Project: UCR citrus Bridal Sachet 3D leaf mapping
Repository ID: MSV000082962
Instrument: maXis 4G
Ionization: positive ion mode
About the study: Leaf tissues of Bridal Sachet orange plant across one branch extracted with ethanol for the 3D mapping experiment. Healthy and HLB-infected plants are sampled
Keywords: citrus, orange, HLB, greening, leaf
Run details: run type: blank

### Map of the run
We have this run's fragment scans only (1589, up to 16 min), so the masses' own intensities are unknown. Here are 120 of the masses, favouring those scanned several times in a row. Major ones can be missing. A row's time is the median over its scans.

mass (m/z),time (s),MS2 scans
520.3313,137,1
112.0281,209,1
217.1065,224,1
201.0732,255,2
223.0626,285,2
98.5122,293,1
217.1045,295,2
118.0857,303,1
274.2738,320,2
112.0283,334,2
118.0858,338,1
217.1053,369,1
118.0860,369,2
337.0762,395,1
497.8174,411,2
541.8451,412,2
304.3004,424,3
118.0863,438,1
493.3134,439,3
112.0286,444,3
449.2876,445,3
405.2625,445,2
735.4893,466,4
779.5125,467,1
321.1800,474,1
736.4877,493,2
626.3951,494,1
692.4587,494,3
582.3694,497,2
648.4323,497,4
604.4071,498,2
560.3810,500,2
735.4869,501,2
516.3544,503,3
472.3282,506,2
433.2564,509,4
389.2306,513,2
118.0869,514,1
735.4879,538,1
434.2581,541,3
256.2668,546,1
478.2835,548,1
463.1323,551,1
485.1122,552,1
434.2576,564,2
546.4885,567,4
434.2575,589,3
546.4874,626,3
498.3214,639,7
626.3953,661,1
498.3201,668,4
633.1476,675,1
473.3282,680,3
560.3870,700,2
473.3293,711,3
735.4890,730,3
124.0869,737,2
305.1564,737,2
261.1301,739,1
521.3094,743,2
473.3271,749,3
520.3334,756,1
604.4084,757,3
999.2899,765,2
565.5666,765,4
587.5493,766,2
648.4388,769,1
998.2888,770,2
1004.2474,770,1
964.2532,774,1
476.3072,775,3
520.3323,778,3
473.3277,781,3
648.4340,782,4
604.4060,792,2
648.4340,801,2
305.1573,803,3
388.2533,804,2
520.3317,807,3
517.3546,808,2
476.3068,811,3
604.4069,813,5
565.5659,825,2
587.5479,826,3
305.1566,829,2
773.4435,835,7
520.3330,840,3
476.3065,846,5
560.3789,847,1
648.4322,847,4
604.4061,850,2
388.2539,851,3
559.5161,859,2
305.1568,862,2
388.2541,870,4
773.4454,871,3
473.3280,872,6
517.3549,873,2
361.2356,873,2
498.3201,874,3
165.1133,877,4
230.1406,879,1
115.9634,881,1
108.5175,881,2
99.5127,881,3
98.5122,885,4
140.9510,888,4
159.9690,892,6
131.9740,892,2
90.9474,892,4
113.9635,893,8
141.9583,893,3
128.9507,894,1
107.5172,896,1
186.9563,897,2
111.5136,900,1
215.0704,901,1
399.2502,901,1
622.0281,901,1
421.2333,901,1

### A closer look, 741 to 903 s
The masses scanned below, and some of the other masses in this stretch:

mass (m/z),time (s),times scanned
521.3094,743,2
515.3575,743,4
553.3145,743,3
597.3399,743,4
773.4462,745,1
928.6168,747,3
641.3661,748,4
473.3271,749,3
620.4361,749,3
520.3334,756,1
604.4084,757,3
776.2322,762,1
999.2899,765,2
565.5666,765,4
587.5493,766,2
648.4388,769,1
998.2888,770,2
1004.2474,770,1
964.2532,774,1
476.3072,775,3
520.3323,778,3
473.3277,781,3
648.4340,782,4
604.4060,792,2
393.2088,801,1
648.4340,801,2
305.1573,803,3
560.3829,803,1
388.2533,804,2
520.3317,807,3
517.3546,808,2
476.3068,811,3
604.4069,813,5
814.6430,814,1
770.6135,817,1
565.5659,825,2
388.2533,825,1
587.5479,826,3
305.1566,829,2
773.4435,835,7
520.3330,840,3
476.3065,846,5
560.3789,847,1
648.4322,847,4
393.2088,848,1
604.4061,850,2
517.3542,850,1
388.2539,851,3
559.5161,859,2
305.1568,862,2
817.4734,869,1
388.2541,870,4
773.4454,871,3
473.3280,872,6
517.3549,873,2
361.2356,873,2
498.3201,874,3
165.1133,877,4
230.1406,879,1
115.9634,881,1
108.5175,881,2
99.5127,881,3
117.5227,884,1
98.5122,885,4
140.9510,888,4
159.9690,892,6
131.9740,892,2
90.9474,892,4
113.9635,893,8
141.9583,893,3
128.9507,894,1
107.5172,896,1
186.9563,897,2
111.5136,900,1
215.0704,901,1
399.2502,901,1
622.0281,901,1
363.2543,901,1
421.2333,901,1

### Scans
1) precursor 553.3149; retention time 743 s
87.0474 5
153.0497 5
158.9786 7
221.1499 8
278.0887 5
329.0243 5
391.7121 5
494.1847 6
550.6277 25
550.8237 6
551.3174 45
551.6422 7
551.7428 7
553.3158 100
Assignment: Ion formula probably C28H50KO8+. Another ion of the same compound would help confirm this.

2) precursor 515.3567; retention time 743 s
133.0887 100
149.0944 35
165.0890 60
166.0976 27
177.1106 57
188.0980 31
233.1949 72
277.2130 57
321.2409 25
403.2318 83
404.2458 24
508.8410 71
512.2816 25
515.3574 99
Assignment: Ion formula probably C28H51O8+. A better scan would help confirm this. Much of the strong signal is not assigned to this ion.

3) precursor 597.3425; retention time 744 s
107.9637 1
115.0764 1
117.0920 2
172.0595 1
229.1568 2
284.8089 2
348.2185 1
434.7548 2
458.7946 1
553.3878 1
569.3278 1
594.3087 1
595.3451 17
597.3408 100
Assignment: The ion is C30H54KO9+. Another ion of the same compound would help confirm this.

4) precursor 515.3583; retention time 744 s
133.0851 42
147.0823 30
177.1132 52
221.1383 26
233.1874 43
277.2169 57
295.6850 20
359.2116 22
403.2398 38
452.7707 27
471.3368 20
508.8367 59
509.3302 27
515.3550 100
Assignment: Ion formula probably C28H51O8+. Much of the strong signal is not assigned to this ion.

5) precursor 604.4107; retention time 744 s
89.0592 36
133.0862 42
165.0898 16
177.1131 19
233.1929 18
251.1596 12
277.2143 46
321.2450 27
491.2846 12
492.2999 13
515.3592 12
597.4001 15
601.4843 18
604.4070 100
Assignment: Ion formula probably C32H59O10+. The selected precursor is its M+1 isotope peak.

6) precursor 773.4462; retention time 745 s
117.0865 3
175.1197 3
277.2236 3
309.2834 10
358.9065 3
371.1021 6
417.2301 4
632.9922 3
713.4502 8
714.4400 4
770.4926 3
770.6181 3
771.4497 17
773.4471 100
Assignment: Ion formula probably C38H70KO13+. Another ion of the same compound would help confirm this.

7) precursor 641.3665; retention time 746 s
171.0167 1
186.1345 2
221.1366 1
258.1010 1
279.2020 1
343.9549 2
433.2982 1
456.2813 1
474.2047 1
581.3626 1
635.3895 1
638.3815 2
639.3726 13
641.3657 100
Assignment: The ion is C32H58KO10+. Another ion of the same compound would help confirm this.

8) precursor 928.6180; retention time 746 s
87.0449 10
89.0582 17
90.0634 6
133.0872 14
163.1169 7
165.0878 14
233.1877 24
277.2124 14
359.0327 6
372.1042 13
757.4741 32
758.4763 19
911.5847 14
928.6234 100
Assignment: Precursor loses NH3 to 911.5847. Fragments with one fitting formula: 89.0582 C4H9O2+, 87.0449 C4H7O2+. Commonly read as 89.0582 (polyethylene glycol unit), though other structures fit.

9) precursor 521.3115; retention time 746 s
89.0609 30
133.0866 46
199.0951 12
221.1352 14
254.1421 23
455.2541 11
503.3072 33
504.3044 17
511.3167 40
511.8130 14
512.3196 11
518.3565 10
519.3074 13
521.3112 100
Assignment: Ion formula probably C27H46NaO8+. The call may need more than this one scan.

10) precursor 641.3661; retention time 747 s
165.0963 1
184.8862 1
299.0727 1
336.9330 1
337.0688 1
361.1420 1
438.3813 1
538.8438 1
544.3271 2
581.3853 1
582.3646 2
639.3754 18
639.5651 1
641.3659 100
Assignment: The ion is C32H58KO10+. Another ion of the same compound would help confirm this.

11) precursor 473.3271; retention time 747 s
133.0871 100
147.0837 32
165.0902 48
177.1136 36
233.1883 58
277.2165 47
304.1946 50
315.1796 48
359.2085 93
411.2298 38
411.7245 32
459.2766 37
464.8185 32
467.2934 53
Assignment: Ion formula probably C26H47O7+. The selected precursor is its M+2 isotope peak.

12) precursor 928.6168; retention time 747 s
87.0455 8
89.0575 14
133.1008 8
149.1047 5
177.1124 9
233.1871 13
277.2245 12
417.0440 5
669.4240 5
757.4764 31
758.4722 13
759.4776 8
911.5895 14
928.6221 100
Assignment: Precursor loses NH3 to 911.5895.

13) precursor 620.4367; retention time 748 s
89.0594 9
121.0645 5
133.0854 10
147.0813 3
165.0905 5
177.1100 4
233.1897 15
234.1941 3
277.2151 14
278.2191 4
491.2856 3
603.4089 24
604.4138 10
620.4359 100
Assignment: [M+NH4]+ of C32H58O10; best candidate, uncertain: Igepal CA, CC(C)(C)CC(C)(C)c1ccc(OCCOCCOCCOCCOCCOCCOCCOCCOCCO)cc1. Likely class: Benzene and substituted derivatives.
Possible structures for C32H58O10 [M+NH4]+ (probability):
  59% Igepal CA, CC(C)(C)CC(C)(C)c1ccc(OCCOCCOCCOCCOCCOCCOCCOCCOCCO)cc1
  13% CCCCCCCCc1ccc(OCCOCCOCCOCCOCCOCCOCCOCCOCCO)cc1
  28% other
Annotated peaks:
  620.4359: C32H62NO10+ (precursor)
  603.4089: C32H59O10+ (NH3 lost)
  491.2856: C24H43O10+
  277.2151: C18H29O2+
  147.0813: C10H11O+
  121.0645: C8H9O+
  89.0594: C4H9O2+

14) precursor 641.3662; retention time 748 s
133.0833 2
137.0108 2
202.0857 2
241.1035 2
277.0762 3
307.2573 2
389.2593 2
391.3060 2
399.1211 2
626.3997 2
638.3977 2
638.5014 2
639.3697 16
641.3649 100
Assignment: The ion is C32H58KO10+. Another ion of the same compound would help confirm this.

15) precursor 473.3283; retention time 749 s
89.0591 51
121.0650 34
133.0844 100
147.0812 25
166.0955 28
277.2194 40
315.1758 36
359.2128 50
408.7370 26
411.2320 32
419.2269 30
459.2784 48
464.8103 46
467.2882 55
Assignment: Ion formula probably C29H45O5+. A better scan would help confirm this. Much of the strong signal is not assigned to this ion.

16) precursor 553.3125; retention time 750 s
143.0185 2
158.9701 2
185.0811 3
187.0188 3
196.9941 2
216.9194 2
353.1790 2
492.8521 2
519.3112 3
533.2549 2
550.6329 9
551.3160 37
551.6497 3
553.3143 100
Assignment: The ion is C28H50KO8+. Another ion of the same compound would help confirm this.

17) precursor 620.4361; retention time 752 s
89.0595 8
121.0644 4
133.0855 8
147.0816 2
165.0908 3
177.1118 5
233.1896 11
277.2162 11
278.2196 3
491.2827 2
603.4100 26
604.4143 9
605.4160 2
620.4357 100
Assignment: [M+NH4]+ of C32H58O10; best candidate, uncertain: Igepal CA, CC(C)(C)CC(C)(C)c1ccc(OCCOCCOCCOCCOCCOCCOCCOCCOCCO)cc1. Likely class: Benzene and substituted derivatives.
Possible structures for C32H58O10 [M+NH4]+ (probability):
  60% Igepal CA, CC(C)(C)CC(C)(C)c1ccc(OCCOCCOCCOCCOCCOCCOCCOCCOCCO)cc1
  13% CCCCCCCCc1ccc(OCCOCCOCCOCCOCCOCCOCCOCCOCCO)cc1
  27% other
Annotated peaks:
  620.4357: C32H62NO10+ (precursor)
  603.4100: C32H59O10+ (NH3 lost)
  491.2827: C24H43O10+
  277.2162: C18H29O2+
  121.0644: C8H9O+
  89.0595: C4H9O2+

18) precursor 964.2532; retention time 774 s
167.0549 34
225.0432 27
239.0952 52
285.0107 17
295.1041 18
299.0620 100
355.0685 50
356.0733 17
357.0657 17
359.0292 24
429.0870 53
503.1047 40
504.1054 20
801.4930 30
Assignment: Likely siloxane background ion.

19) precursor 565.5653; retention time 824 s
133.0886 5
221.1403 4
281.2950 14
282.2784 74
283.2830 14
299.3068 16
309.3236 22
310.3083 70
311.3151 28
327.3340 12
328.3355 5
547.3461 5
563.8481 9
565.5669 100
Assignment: [M+H]+ of C36H72N2O2; probably N-[2-(hexadecanoylamino)ethyl]octadecanamide, CCCCCCCCCCCCCCCCCC(=O)NCCNC(=O)CCCCCCCCCCCCCCC or a near isomer.
Annotated peaks:
  565.5669: C36H73N2O2+ (precursor)
  327.3340: C20H43N2O+
  310.3083: C20H40NO+
  309.3236: C20H41N2+
  299.3068: C18H39N2O+
  282.2784: C18H36NO+
  281.2950: C18H37N2+

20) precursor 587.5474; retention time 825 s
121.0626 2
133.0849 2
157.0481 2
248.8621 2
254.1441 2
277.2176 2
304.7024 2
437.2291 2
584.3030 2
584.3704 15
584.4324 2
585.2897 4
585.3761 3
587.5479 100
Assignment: Appears at about the same time as scan 19, and the two masses fit one molecule, C36H72N2O2, as [M+H]+ there and [M+Na]+ here. The ion is then C36H72N2NaO2+.

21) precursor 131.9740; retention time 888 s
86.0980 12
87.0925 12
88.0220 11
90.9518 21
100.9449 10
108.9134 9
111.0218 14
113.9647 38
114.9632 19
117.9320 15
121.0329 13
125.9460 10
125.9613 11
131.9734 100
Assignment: Likely inorganic or metal-containing ion. A better scan would help confirm this.

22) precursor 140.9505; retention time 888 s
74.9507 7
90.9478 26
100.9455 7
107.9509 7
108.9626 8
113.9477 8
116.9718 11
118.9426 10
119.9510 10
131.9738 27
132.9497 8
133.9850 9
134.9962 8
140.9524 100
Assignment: Likely inorganic or metal-containing ion. A better scan would help confirm this.

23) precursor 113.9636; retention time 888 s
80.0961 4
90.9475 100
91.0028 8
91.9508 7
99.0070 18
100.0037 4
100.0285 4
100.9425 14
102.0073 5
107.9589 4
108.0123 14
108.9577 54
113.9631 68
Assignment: Likely inorganic or metal-containing ion.

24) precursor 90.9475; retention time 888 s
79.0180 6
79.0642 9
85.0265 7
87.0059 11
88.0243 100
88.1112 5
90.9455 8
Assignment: Unassigned.

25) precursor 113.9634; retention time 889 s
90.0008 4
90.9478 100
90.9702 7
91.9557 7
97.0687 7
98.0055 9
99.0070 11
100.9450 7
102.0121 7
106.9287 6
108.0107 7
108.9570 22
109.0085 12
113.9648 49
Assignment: Likely inorganic or metal-containing ion.

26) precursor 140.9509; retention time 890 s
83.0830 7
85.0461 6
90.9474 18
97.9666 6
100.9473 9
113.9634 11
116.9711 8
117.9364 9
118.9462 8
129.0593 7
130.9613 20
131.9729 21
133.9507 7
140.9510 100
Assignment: Likely inorganic or metal-containing ion. A better scan would help confirm this.

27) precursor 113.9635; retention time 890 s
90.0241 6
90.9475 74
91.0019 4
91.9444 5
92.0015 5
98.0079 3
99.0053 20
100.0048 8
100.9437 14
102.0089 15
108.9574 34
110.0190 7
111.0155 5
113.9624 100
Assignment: Likely inorganic or metal-containing ion.

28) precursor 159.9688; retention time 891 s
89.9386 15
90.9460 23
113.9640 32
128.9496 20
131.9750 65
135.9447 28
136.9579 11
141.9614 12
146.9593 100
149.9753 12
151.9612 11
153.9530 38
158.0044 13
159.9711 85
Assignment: Likely inorganic or metal-containing ion. A better scan would help confirm this.

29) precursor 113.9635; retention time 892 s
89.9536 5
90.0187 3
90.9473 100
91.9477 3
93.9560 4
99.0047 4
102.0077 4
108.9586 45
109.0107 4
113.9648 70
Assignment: Likely inorganic or metal-containing ion.

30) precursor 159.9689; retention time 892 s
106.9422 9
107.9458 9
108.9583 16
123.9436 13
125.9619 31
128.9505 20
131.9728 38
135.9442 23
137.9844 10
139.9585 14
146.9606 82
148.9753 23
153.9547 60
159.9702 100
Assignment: Likely inorganic or metal-containing ion. A better scan would help confirm this.

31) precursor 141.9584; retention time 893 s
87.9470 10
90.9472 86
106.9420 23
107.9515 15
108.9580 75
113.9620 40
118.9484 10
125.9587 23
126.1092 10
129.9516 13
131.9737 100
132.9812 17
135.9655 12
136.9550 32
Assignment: Likely inorganic or metal-containing ion. A better scan would help confirm this.

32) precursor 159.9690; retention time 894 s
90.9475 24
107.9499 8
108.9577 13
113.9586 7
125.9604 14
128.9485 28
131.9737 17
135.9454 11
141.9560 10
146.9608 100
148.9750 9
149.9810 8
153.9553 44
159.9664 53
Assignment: Likely inorganic or metal-containing ion.

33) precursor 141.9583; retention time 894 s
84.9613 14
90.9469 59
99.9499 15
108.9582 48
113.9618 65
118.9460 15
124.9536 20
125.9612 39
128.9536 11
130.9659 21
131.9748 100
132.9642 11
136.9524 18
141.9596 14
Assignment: Likely inorganic or metal-containing ion.

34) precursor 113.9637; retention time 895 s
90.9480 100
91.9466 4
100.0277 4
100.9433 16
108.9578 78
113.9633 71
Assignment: Likely inorganic or metal-containing ion.

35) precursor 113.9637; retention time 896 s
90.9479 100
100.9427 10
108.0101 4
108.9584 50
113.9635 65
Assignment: Likely inorganic or metal-containing ion.

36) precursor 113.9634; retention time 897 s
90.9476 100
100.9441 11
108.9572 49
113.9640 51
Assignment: Likely inorganic or metal-containing ion.

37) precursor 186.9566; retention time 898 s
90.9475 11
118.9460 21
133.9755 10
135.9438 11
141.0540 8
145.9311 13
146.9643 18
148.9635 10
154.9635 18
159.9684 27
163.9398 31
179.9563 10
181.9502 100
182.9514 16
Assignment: Likely inorganic or metal-containing ion. A better scan would help confirm this.

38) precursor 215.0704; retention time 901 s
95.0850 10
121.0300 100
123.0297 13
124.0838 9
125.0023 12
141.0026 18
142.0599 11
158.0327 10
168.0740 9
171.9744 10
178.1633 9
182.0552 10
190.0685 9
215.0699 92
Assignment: Ion formula probably C13H11O3+. A better scan would help confirm this.

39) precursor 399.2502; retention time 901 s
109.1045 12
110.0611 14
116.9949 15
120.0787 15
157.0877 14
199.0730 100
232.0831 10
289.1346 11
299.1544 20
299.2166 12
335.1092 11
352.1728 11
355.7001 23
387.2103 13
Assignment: [M+H]+ of C18H39O7P; best candidate, uncertain: Tri(butoxyethyl)phosphate, CCCCOCCOP(=O)(OCCOCCCC)OCCOCCCC.

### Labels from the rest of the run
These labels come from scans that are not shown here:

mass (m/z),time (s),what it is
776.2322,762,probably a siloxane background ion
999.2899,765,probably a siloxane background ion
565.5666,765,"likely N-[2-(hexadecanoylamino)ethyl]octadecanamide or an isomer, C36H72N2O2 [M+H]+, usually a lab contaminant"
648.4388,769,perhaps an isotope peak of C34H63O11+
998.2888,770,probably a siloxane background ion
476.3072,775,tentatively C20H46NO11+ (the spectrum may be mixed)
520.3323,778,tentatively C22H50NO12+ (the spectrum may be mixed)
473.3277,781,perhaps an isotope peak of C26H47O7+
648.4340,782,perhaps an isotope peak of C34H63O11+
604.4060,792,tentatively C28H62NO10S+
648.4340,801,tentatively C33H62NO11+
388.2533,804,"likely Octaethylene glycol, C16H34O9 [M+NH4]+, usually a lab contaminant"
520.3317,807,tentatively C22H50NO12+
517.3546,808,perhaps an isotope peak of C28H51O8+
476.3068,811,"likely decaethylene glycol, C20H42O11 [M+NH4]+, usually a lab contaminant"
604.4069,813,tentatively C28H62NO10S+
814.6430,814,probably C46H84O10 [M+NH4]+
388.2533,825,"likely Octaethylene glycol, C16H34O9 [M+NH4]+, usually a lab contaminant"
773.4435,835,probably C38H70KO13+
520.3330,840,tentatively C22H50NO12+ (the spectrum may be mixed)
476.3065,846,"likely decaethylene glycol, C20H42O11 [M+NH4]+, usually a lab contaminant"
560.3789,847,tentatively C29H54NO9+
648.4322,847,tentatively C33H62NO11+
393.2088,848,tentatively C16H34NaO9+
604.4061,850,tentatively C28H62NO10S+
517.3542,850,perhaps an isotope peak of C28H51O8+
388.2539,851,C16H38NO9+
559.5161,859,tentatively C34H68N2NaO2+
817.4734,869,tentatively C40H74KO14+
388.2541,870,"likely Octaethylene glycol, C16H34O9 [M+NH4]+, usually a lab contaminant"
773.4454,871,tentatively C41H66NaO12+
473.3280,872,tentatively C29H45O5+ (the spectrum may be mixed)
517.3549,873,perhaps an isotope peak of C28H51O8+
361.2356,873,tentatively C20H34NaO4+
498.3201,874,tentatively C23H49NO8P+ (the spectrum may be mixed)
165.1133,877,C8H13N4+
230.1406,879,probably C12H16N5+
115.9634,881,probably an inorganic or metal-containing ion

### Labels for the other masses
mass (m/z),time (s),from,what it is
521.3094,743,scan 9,tentatively C27H46NaO8+
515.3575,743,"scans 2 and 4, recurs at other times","tentatively C28H51O8+ (the spectrum may be mixed) (perhaps background, or a peak's tail)"
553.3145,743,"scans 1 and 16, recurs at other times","tentatively C28H50KO8+ (perhaps background, or a peak's tail)"
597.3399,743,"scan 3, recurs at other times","probably C30H54KO9+ (perhaps background, or a peak's tail)"
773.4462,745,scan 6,tentatively C38H70KO13+
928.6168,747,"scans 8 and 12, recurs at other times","unknown (perhaps background, or a peak's tail)"
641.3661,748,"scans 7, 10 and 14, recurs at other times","probably C32H58KO10+ (perhaps background, or a peak's tail)"
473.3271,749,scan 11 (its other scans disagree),perhaps an isotope peak of C26H47O7+
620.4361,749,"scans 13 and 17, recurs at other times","tentatively Igepal CA, C32H58O10 [M+NH4]+, usually a lab contaminant (perhaps background, or a peak's tail)"
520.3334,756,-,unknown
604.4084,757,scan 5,perhaps an isotope peak of C32H59O10+
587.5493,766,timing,"probably [M+Na]+ of the molecule that gives 565.5666 (likely N-[2-(hexadecanoylamino)ethyl]octadecanamide or an isomer), usually a lab contaminant"
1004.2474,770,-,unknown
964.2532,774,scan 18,probably a siloxane background ion
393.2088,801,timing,"probably [M+Na]+ of the molecule that gives 388.2533 (likely Octaethylene glycol), usually a lab contaminant"
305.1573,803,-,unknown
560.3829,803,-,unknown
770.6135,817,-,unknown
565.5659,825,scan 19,"likely N-[2-(hexadecanoylamino)ethyl]octadecanamide or an isomer, C36H72N2O2 [M+H]+, usually a lab contaminant"
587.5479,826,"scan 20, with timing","probably [M+Na]+ of the molecule that gives 565.5659 (likely N-[2-(hexadecanoylamino)ethyl]octadecanamide or an isomer), usually a lab contaminant"
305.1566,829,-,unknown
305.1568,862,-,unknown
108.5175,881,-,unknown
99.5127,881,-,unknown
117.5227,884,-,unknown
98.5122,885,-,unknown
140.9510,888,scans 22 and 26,probably an inorganic or metal-containing ion
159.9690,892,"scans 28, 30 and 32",probably an inorganic or metal-containing ion
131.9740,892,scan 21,probably an inorganic or metal-containing ion
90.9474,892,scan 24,unknown
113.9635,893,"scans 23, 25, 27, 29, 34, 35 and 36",probably an inorganic or metal-containing ion
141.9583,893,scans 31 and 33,probably an inorganic or metal-containing ion
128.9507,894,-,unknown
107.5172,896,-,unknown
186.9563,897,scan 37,probably an inorganic or metal-containing ion
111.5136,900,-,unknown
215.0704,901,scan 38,tentatively C13H11O3+
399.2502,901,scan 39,"tentatively Tri(butoxyethyl)phosphate, C18H39O7P [M+H]+, usually a lab contaminant"
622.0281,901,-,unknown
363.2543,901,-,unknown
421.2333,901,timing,"probably [M+Na]+ of the molecule that gives 399.2502 (tentatively Tri(butoxyethyl)phosphate), usually a lab contaminant"

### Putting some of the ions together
- At 765 s, 2 masses probably come from one molecule, likely N-[2-(hexadecanoylamino)ethyl]octadecanamide or an isomer (C36H72N2O2), usually a lab contaminant: 565.5666 [M+H]+ and 587.5493 [M+Na]+.
- At 804 s, 2 masses probably come from one molecule, likely Octaethylene glycol (C16H34O9), usually a lab contaminant: 388.2533 [M+NH4]+ and 393.2088 [M+Na]+.
- At 825 s, 2 masses probably come from one molecule, likely N-[2-(hexadecanoylamino)ethyl]octadecanamide or an isomer (C36H72N2O2), usually a lab contaminant: 565.5659 [M+H]+ and 587.5479 [M+Na]+.
- At 901 s, 2 masses probably come from one molecule, tentatively Tri(butoxyethyl)phosphate (C18H39O7P), usually a lab contaminant: 399.2502 [M+H]+ and 421.2333 [M+Na]+.